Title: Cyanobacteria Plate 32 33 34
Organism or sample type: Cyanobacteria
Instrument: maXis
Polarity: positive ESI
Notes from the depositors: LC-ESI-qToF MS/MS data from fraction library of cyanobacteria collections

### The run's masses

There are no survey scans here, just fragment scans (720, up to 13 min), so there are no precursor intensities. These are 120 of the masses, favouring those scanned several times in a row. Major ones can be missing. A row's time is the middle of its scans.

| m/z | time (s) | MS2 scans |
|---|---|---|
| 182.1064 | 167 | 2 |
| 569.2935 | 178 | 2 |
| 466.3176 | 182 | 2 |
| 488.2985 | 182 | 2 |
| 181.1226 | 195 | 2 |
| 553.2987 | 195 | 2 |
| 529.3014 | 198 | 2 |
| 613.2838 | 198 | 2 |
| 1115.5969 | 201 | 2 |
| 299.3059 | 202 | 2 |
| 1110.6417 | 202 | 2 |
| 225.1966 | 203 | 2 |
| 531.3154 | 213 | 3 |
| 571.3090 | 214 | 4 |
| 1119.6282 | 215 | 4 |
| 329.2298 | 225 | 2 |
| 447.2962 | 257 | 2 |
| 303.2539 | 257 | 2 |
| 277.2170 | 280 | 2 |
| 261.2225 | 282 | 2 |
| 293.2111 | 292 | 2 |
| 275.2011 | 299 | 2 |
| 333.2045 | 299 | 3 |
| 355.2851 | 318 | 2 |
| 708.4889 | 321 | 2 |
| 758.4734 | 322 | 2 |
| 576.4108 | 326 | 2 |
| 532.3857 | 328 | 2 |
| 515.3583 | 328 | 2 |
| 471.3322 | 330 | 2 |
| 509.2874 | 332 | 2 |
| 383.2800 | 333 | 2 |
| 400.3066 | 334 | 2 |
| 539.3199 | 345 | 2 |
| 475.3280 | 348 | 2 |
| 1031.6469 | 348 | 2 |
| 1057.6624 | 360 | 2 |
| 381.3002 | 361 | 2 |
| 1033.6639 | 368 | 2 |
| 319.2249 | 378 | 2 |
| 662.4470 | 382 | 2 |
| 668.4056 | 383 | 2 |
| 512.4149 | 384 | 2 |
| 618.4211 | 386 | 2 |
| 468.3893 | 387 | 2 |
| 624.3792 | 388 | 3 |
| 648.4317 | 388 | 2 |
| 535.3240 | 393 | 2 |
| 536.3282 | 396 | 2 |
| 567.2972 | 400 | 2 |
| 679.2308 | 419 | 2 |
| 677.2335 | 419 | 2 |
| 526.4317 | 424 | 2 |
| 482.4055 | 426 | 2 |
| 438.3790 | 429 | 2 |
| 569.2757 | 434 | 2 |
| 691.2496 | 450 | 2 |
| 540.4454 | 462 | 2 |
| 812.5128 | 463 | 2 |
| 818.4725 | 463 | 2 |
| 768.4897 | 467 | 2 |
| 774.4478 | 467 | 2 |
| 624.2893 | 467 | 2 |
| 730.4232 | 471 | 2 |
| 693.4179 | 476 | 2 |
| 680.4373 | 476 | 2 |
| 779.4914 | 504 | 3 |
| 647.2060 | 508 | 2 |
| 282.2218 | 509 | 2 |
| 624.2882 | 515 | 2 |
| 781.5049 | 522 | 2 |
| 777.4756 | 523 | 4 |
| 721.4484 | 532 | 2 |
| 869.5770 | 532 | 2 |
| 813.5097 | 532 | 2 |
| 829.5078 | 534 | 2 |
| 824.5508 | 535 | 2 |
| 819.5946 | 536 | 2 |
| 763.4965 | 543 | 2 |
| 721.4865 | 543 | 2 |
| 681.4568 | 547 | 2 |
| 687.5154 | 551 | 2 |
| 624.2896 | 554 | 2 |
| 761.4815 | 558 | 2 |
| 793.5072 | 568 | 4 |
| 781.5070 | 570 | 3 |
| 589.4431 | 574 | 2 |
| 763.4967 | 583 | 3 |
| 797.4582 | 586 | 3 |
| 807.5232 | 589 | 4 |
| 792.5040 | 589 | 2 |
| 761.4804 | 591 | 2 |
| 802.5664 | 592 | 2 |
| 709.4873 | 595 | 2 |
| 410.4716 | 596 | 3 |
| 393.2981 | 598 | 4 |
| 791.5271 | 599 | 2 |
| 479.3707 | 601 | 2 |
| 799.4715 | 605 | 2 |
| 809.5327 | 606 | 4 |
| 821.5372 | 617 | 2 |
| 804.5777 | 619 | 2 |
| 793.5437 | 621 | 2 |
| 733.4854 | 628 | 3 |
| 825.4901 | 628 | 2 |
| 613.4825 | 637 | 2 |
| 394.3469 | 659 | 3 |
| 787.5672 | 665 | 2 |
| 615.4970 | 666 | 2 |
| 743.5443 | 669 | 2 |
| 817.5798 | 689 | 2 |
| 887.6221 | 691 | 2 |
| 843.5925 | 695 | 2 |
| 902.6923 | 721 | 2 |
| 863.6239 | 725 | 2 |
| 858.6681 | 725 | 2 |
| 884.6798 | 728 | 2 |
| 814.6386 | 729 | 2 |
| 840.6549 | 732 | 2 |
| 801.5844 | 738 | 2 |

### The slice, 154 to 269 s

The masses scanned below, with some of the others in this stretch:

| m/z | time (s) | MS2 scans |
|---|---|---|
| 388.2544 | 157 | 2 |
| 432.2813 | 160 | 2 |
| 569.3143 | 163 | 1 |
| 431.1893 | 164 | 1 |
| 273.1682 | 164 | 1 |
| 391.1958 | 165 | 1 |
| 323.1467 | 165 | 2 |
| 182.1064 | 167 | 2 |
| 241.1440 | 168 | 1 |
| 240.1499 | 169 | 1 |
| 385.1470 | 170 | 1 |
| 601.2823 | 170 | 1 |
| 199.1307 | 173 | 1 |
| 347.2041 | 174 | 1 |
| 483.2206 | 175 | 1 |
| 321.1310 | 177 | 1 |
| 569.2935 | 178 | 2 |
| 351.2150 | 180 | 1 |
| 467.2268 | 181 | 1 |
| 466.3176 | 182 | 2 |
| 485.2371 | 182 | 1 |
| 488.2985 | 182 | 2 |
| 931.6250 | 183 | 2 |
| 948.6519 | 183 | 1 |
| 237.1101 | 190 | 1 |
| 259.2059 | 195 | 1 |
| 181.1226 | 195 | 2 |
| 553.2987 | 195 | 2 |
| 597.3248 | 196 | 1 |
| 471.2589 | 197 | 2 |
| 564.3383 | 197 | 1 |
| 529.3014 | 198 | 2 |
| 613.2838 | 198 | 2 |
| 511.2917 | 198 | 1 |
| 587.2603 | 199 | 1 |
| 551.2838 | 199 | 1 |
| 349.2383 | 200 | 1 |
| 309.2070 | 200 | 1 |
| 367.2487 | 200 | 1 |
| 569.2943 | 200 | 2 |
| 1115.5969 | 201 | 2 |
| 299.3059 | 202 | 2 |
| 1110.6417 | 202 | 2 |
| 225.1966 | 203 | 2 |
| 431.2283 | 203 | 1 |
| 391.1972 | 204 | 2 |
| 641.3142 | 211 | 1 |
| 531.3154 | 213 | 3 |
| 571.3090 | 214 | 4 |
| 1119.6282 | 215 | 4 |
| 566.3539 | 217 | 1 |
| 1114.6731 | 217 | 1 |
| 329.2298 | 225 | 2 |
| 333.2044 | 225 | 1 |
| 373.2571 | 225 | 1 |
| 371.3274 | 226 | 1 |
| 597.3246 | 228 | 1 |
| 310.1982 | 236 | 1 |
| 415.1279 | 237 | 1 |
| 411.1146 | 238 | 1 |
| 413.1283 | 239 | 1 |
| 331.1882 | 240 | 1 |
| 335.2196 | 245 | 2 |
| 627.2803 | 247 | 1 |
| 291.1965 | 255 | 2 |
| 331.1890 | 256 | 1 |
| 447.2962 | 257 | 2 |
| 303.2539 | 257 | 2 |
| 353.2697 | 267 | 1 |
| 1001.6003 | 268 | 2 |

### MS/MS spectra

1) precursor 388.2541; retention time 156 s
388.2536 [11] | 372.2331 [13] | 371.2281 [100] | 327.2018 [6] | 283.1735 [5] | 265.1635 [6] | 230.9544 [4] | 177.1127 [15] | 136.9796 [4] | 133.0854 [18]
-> [M+NH4]+ of C16H34O9, probably Octaethylene glycol, OCCOCCOCCOCCOCCOCCOCCOCCO. Estimated probability 0.88. Likely class: Organooxygen compounds.
Ranked candidates for C16H34O9 [M+NH4]+: Octaethylene glycol, OCCOCCOCCOCCOCCOCCOCCOCCO: 0.88; something else: 0.12
Peak formulas, by exact mass: m/z 388.2536 C16H38NO9+ precursor; m/z 371.2281 C16H35O9+ (NH3 lost); m/z 327.2018 C14H31O8+ (piece *OCCOCCOCCOCCOCCOCCOCCO); m/z 283.1735 C12H27O7+ (piece *OCCOCCOCCOCCOCCOCCO); m/z 177.1127 C8H17O4+ (piece *CCOCCOCCOCCO); m/z 133.0854 C6H13O3+ (piece *CCOCCOCCO)

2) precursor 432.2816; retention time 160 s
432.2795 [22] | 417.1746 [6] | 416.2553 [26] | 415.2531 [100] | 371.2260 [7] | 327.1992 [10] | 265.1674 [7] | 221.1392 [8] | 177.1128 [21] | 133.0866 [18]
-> [M+NH4]+ of C18H38O10, probably Nonaethylene glycol, OCCOCCOCCOCCOCCOCCOCCOCCOCCO. Estimated probability 0.85. Likely class: Organooxygen compounds.
Ranked candidates for C18H38O10 [M+NH4]+: Nonaethylene glycol, OCCOCCOCCOCCOCCOCCOCCOCCOCCO: 0.85; something else: 0.15
Peak formulas, by exact mass: m/z 432.2795 C18H42NO10+ precursor; m/z 415.2531 C18H39O10+ (NH3 lost); m/z 371.2260 C16H35O9+ (piece *OCCOCCOCCOCCOCCOCCOCCOCCO); m/z 327.1992 C14H31O8+ (piece *OCCOCCOCCOCCOCCOCCOCCO); m/z 221.1392 C10H21O5+ (piece *CCOCCOCCOCCOCCO); m/z 177.1128 C8H17O4+ (piece *CCOCCOCCOCCO); m/z 133.0866 C6H13O3+ (piece *CCOCCOCCO)

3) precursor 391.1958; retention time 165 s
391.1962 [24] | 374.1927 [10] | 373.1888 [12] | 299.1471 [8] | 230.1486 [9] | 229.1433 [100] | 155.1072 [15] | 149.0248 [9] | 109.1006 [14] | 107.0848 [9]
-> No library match. Formula: undetermined. Mass differences fit C6H10O5 to 229.1433. By mass alone: 155.1072 C9H15O2+, 109.1006 C8H13+, 107.0848 C8H11+.

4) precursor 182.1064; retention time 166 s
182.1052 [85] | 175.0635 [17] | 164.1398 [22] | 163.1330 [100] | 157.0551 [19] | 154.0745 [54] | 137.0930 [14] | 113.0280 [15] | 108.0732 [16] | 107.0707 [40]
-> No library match. Formula: undetermined. Mass differences fit C2H4 to 154.0745.

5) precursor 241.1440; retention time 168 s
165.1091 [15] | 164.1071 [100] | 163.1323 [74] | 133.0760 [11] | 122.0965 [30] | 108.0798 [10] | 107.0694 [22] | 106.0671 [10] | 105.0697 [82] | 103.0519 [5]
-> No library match. Formula: undetermined. By mass alone: 163.1323 C8H19O3+, 133.0760 C8H9N2+, 122.0965 C8H12N+, 107.0694 C4H11O3+, 105.0697 C8H9+.

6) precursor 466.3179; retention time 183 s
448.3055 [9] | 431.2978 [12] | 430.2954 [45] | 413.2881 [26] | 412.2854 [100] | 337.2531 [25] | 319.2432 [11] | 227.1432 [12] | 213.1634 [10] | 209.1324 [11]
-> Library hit: glycocholic acid; C26H43NO6; [M+H]+; CC(CCC(=O)NCC(=O)O)C1CCC2C3C(O)CC4CC(O)CCC4(C)C3CC(O)C12C. Compound class: Lipids and lipid-like molecules / Steroids and steroid derivatives.
Peak formulas, by exact mass: m/z 448.3055 C26H42NO5+ (H2O lost); m/z 430.2954 C26H40NO4+ (2 H2O lost); m/z 412.2854 C26H38NO3+ (3 H2O lost); m/z 337.2531 C24H33O+; m/z 319.2432 C24H31+; m/z 227.1432 C16H19O+; m/z 213.1634 C16H21+; m/z 209.1324 C16H17+

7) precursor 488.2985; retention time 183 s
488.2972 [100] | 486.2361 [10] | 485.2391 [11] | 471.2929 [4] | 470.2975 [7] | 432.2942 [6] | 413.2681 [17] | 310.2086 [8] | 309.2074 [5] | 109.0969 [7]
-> Elutes with scan 6, and the two masses fit one molecule, C26H43NO6, as [M+H]+ there and [M+Na]+ here. The ion is then C26H43NNaO6+.

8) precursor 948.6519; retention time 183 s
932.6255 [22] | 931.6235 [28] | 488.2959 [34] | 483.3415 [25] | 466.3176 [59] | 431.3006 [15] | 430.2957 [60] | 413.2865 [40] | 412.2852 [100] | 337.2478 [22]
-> Elutes with scan 6, and together they fit one molecule, C26H43NO6, as [M+H]+ there and [2M+NH4]+ here. That would make the ion C52H90N3O12+.
Peak formulas, by exact mass: m/z 932.6255 C51H86N3O12+ (CH4 lost); m/z 931.6235 C52H87N2O12+ (NH3 lost); m/z 483.3415 C26H47N2O6+; m/z 466.3176 C26H44NO6+; m/z 430.2957 C26H40NO4+; m/z 412.2852 C26H38NO3+; m/z 337.2478 C19H33N2O3+

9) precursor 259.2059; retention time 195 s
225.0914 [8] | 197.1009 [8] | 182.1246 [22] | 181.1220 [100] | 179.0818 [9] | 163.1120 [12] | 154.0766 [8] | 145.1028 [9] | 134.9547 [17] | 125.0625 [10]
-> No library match. Formula: undetermined. By mass alone: 163.1120 C11H15O+.

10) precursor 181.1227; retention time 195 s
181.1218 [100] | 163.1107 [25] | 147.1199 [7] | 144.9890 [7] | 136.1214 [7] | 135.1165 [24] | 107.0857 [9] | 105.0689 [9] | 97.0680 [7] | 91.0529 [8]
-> [M+H]+ of C11H16O2, probably Dihydroactinidiolide, CC1(C)CCCC2(C)OC(=O)C=C12. Estimated probability 0.79. Likely class: Benzofurans.
Ranked candidates for C11H16O2 [M+H]+: Dihydroactinidiolide, CC1(C)CCCC2(C)OC(=O)C=C12: 0.79; something else: 0.21
Peak formulas, by exact mass: m/z 181.1218 C11H17O2+ precursor; m/z 163.1107 C11H15O+ (H2O lost); m/z 135.1165 C10H15+ (CH2O2 lost); m/z 107.0857 C8H11+ (C3H6O2 lost); m/z 105.0689 C8H9+ (C3H8O2 lost)

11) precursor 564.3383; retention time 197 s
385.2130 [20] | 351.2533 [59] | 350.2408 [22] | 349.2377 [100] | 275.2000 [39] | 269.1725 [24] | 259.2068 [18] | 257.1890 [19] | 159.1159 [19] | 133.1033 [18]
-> C27H50NO11+; most likely C27H46O11 as [M+NH4]+. No structure assigned. A better scan would help confirm this. Estimated probability 0.92.
Peak formulas, by exact mass: m/z 351.2533 C21H35O4+; m/z 275.2000 C18H27O2+; m/z 259.2068 C18H27O+; m/z 257.1890 C18H25O+; m/z 159.1159 C12H15+

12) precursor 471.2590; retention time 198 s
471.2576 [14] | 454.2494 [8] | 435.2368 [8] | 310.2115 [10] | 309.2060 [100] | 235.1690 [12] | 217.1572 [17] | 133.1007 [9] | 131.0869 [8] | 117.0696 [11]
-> Tentative composition C24H39O9+. Estimated probability 0.61.
Peak formulas, by exact mass: m/z 471.2576 C24H39O9+ precursor; m/z 435.2368 C24H35O7+ (2 H2O lost); m/z 309.2060 C18H29O4+; m/z 235.1690 C15H23O2+; m/z 217.1572 C15H21O+; m/z 133.1007 C10H13+; m/z 117.0696 C9H9+

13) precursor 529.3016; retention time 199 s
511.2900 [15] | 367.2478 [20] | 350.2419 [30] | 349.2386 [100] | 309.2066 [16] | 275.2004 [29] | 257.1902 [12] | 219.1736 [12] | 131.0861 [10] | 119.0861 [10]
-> Comes out with scan 11, and together they fit one molecule, C27H46O11, as [M+NH4]+ there and [M+H-H2O]+ here. So this ion is probably C27H45O10+.
Peak formulas, by exact mass: m/z 511.2900 C27H43O9+ (H2O lost); m/z 367.2478 C21H35O5+; m/z 349.2386 C21H33O4+; m/z 309.2066 C18H29O4+; m/z 275.2004 C18H27O2+; m/z 257.1902 C18H25O+; m/z 219.1736 C15H23O+; m/z 131.0861 C10H11+; m/z 119.0861 C9H11+

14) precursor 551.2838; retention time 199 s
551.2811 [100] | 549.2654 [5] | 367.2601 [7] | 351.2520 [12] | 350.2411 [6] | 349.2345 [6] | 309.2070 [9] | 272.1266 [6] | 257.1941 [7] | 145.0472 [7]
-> C27H44NaO10+; most likely C27H44O10 as [M+Na]+. No structure assigned. This ion alone may not settle the call. Estimated probability 0.72.
Peak formulas, by exact mass: m/z 551.2811 C27H44NaO10+ precursor; m/z 367.2601 C23H36NaO2+; m/z 349.2345 C19H34NaO4+; m/z 309.2070 C18H29O4+; m/z 272.1266 C13H20O6+•; m/z 145.0472 C4H10NaO4+

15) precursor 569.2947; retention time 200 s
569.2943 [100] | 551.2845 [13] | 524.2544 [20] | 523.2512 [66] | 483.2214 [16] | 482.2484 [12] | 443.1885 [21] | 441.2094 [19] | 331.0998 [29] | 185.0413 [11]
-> Comes out with scan 11, and the two masses fit one molecule, C27H46O11, as [M+NH4]+ there and [M+Na]+ here. So this ion is probably C27H46NaO11+.
Peak formulas, by exact mass: m/z 569.2943 C27H46NaO11+ precursor; m/z 551.2845 C27H44NaO10+ (H2O lost); m/z 523.2512 C25H40NaO10+ (C2H6O lost); m/z 331.0998 C12H20NaO9+; m/z 185.0413 C6H10NaO5+

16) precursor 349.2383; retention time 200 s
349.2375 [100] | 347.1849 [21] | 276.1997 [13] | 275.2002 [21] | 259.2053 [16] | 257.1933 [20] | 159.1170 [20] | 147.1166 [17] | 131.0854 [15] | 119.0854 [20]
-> The ion is C21H33O4+. Estimated probability 0.96.
Peak formulas, by exact mass: m/z 349.2375 C21H33O4+ precursor; m/z 275.2002 C18H27O2+ (C3H6O2 lost); m/z 259.2053 C18H27O+ (C3H6O3 lost); m/z 159.1170 C12H15+; m/z 147.1166 C11H15+; m/z 131.0854 C10H11+; m/z 119.0854 C9H11+

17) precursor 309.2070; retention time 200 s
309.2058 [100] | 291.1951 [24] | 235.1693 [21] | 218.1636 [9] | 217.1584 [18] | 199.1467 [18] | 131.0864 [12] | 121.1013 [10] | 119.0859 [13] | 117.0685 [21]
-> The ion is C18H29O4+. A better scan would help confirm this. Estimated probability 0.91.
Peak formulas, by exact mass: m/z 309.2058 C18H29O4+ precursor; m/z 291.1951 C18H27O3+ (H2O lost); m/z 235.1693 C15H23O2+ (C3H6O2 lost); m/z 217.1584 C15H21O+ (C3H8O3 lost); m/z 199.1467 C15H19+; m/z 131.0864 C10H11+; m/z 121.1013 C9H13+; m/z 119.0859 C9H11+

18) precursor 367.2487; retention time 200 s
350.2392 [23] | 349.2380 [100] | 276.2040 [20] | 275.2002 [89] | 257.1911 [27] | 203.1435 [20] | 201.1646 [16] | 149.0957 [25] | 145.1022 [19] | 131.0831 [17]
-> The ion is C21H35O5+. Estimated probability 0.98.
Peak formulas, by exact mass: m/z 349.2380 C21H33O4+ (H2O lost); m/z 275.2002 C18H27O2+ (C3H8O3 lost); m/z 257.1911 C18H25O+; m/z 203.1435 C14H19O+; m/z 201.1646 C15H21+; m/z 149.0957 C10H13O+; m/z 145.1022 C11H13+

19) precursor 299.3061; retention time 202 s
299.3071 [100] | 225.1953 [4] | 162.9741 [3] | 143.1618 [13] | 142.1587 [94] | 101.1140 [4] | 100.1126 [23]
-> [M+H]+ of C18H38N2O; best candidate, uncertain: N,N-dibutyl-2-(dibutylamino)acetamide, CCCCN(CCCC)CC(=O)N(CCCC)CCCC. Estimated probability 0.54. Likely class: Carboxylic acids and derivatives.
Ranked candidates for C18H38N2O [M+H]+: N,N-dibutyl-2-(dibutylamino)acetamide, CCCCN(CCCC)CC(=O)N(CCCC)CCCC: 0.54; something else: 0.46
Peak formulas, by exact mass: m/z 299.3071 C18H39N2O+ precursor; m/z 142.1587 C9H20N+; m/z 100.1126 C6H14N+

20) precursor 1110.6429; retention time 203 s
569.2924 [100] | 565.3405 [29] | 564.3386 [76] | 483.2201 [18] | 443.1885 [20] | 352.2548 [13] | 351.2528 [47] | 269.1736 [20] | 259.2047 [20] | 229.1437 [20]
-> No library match. Formula: undetermined.

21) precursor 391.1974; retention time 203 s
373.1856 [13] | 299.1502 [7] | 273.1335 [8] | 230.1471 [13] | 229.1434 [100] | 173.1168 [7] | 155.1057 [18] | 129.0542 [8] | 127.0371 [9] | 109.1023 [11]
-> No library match. Tentative formulas, best first: C19H27N4O5+ 0.19. Mass differences fit H2O to 373.1856, C6H10O5 to 229.1434.

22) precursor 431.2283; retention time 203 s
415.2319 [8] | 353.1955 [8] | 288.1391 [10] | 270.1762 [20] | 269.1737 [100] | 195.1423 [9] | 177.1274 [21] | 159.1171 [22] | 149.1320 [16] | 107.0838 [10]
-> Tentative composition C21H35O9+. Estimated probability 0.79.
Peak formulas, by exact mass: m/z 353.1955 C19H29O6+ (C2H6O3 lost); m/z 269.1737 C15H25O4+; m/z 177.1274 C12H17O+; m/z 159.1171 C12H15+; m/z 149.1320 C11H17+

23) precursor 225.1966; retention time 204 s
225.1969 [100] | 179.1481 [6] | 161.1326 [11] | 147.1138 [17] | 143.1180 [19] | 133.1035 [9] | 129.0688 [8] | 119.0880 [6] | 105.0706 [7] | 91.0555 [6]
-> Tentative composition C13H25N2O+.

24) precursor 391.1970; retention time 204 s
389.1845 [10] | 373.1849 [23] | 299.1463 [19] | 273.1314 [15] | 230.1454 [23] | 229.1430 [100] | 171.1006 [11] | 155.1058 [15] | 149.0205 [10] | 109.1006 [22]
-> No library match. Formula: undetermined. Mass differences fit H2O to 373.1849, C6H10O5 to 229.1430. By mass alone: 109.1006 C8H13+.

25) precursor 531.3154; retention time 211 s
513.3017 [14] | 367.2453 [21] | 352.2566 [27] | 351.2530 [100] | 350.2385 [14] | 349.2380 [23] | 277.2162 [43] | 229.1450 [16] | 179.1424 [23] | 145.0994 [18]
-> Tentative composition C27H47O10+. Estimated probability 0.59.
Peak formulas, by exact mass: m/z 367.2453 C21H35O5+; m/z 351.2530 C21H35O4+; m/z 349.2380 C21H33O4+; m/z 277.2162 C18H29O2+; m/z 179.1424 C12H19O+

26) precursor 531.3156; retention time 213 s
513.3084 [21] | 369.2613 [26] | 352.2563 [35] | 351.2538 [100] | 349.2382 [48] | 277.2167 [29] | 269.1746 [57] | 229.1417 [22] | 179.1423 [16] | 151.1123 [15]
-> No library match. Formula: undetermined. Mass differences fit C6H10O5 to 369.2613, C6H12O6 to 351.2538. By mass alone: 151.1123 C10H15O+.

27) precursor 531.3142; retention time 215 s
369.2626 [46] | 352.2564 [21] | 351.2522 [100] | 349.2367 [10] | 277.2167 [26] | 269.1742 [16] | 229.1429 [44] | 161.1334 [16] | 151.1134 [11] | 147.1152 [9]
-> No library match. Formula: undetermined. Mass differences fit C6H10O5 to 369.2626, C6H12O6 to 351.2522. By mass alone: 161.1334 C12H17+.

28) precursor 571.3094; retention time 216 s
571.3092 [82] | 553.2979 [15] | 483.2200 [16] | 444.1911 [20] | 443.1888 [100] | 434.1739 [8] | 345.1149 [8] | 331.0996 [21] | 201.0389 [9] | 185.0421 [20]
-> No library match. Formula: undetermined. Mass differences fit H2O to 553.2979.

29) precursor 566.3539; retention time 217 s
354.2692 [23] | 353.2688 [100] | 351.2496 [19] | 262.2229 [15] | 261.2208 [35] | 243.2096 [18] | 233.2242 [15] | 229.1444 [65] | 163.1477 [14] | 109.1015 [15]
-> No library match. Formula: undetermined. By mass alone: 163.1477 C12H19+, 109.1015 C8H13+.

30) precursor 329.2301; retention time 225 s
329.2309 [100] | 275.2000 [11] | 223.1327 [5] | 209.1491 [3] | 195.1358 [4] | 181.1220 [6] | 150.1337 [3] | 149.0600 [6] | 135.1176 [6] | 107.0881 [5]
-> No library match. Formula: undetermined. By mass alone: 135.1176 C10H15+.

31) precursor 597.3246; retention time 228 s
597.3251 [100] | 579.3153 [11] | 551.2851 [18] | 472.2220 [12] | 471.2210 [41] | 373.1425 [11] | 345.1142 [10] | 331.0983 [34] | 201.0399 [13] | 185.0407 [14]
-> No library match. Tentative formulas, best first: C36H42FN4O3+ 0.12. Mass differences fit H2O to 579.3153.

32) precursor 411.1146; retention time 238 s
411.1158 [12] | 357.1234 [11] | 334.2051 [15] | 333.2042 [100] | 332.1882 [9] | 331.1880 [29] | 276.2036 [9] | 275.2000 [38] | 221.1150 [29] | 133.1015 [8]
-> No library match. Formula: undetermined. By mass alone: 133.1015 C10H13+.

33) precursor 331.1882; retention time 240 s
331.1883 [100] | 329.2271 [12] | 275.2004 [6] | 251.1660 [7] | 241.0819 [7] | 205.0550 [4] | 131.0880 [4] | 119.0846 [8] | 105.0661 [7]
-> Tentative composition C18H28NaO4+.

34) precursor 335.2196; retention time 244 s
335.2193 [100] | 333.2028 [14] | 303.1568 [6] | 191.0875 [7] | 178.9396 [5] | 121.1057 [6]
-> C18H32NaO4+; most likely C18H32O4 as [M+Na]+. No structure assigned.

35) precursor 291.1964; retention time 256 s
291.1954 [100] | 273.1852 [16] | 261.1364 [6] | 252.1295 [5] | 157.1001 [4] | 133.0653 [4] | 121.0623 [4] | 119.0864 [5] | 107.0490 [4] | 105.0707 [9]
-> The ion is C18H27O3+. Estimated probability 1.00.
Peak formulas, by exact mass: m/z 291.1954 C18H27O3+ precursor; m/z 273.1852 C18H25O2+ (H2O lost); m/z 157.1001 C12H13+; m/z 133.0653 C9H9O+; m/z 119.0864 C9H11+; m/z 107.0490 C7H7O+; m/z 105.0707 C8H9+

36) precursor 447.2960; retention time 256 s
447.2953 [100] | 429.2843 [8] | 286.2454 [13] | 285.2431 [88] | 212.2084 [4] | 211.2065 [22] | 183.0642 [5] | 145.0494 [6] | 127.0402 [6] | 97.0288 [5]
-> Tentatively the lipid MGMG 14:0 (C23H44O9, [M+H-H2O]+). Estimated probability 0.58.
Peak formulas, by exact mass: m/z 447.2953 C23H43O8+ precursor; m/z 429.2843 C23H41O7+ (H2O lost); m/z 285.2431 C17H33O3+; m/z 211.2065 C14H27O+; m/z 183.0642 C9H11O4+; m/z 145.0494 C6H9O4+; m/z 97.0288 C5H5O2+

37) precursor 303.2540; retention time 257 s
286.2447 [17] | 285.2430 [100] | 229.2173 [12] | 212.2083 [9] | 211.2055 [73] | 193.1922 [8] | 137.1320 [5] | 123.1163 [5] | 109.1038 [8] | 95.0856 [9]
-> C17H34O4, seen as [M+H]+: MG 14:0. (monoacylglycerol).
Peak formulas, by exact mass: m/z 285.2430 C17H33O3+ (H2O lost); m/z 229.2173 C14H29O2+ (C3H6O2 lost); m/z 211.2055 C14H27O+ (C3H8O3 lost); m/z 137.1320 C10H17+; m/z 123.1163 C9H15+; m/z 95.0856 C7H11+

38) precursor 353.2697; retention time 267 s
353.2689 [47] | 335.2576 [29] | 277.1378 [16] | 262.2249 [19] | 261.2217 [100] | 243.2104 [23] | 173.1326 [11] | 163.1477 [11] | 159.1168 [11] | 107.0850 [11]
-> The ion is C21H37O4+. Estimated probability 1.00. Likely class: Fatty Acyls.
Peak formulas, by exact mass: m/z 353.2689 C21H37O4+ precursor; m/z 335.2576 C21H35O3+ (H2O lost); m/z 261.2217 C18H29O+ (C3H8O3 lost); m/z 243.2104 C18H27+; m/z 173.1326 C13H17+; m/z 163.1477 C12H19+; m/z 159.1168 C12H15+; m/z 107.0850 C8H11+

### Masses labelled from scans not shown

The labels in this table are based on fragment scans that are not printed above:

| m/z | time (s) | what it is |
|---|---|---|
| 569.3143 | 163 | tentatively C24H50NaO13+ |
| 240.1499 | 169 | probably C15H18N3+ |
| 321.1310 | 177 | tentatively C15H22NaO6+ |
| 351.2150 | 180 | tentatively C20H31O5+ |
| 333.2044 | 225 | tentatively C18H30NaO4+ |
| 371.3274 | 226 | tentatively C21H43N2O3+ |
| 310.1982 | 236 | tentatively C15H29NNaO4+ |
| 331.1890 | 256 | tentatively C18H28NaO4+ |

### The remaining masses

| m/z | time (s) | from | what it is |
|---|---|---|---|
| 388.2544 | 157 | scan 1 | likely Octaethylene glycol, C16H34O9 [M+NH4]+, usually a lab contaminant |
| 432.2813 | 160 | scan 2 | likely Nonaethylene glycol, C18H38O10 [M+NH4]+, usually a lab contaminant |
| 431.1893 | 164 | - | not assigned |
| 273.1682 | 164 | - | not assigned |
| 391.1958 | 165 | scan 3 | not assigned |
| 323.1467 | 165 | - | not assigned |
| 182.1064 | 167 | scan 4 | not assigned |
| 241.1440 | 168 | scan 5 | not assigned |
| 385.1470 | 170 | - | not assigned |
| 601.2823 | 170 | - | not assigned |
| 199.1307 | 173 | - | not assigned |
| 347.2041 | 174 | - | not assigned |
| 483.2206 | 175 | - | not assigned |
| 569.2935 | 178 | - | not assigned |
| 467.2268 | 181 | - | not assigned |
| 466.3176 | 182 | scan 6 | putatively glycocholic acid, C26H43NO6 [M+H]+ |
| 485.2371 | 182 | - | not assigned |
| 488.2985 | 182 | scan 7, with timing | probably [M+Na]+ of the molecule that gives 466.3176 (putatively glycocholic acid) |
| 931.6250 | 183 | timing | probably [2M+H]+ of the molecule that gives 466.3176 (putatively glycocholic acid) |
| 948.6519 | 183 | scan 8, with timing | probably [2M+NH4]+ of the molecule that gives 466.3176 (putatively glycocholic acid) |
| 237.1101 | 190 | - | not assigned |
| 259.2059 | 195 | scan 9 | not assigned |
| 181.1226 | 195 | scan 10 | likely Dihydroactinidiolide, C11H16O2 [M+H]+ |
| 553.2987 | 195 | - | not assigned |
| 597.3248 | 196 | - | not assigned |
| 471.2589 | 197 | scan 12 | tentatively C24H39O9+ |
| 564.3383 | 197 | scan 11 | probably C27H46O11 [M+NH4]+ |
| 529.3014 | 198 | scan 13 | probably C27H44O10 [M+H]+ |
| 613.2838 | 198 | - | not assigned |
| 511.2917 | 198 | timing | probably [M+H-H2O]+ of the molecule that gives 529.3014 (C27H44O10) |
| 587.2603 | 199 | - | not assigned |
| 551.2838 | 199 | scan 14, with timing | probably [M+Na]+ of the molecule that gives 529.3014 (C27H44O10) |
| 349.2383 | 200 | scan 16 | C21H33O4+ |
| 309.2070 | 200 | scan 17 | probably C18H29O4+ |
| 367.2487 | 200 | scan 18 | C21H35O5+ |
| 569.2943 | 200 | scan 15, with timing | probably [M+Na]+ of the molecule that gives 564.3383 (C27H46O11) |
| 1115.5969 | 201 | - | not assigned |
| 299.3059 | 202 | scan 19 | tentatively N,N-dibutyl-2-(dibutylamino)acetamide, C18H38N2O [M+H]+ |
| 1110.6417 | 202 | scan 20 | not assigned |
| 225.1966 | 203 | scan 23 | tentatively C13H25N2O+ |
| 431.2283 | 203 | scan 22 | tentatively C21H35O9+ |
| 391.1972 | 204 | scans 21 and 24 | not assigned |
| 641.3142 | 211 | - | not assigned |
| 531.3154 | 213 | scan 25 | tentatively C27H47O10+ |
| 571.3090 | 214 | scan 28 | not assigned |
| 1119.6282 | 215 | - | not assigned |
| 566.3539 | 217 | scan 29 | not assigned |
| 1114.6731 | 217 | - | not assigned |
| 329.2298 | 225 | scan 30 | not assigned |
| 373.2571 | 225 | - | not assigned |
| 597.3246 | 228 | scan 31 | not assigned |
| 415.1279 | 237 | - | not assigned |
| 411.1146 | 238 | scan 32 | not assigned |
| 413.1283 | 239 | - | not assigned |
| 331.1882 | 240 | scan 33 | tentatively C18H28NaO4+ |
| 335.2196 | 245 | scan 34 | probably C18H32O4 [M+Na]+ |
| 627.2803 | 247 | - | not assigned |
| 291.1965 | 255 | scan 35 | C18H27O3+ |
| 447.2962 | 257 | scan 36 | tentatively MGMG 14:0, C23H44O9 [M+H-H2O]+ |
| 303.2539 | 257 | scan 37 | putatively MG 14:0, C17H34O4 [M+H]+ |
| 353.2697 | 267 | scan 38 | C21H37O4+ |
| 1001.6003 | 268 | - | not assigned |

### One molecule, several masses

- At 182 s, 4 masses probably come from one molecule, putatively glycocholic acid (C26H43NO6): 466.3176 [M+H]+, 488.2985 [M+Na]+, 931.6250 [2M+H]+ and 948.6519 [2M+NH4]+.
- At 197 s, 2 masses probably come from one molecule, C27H46O11: 564.3383 [M+NH4]+ and 569.2943 [M+Na]+.
- At 198 s, 3 masses probably come from one molecule, C27H44O10: 529.3014 [M+H]+, 551.2838 [M+Na]+ and 511.2917 [M+H-H2O]+.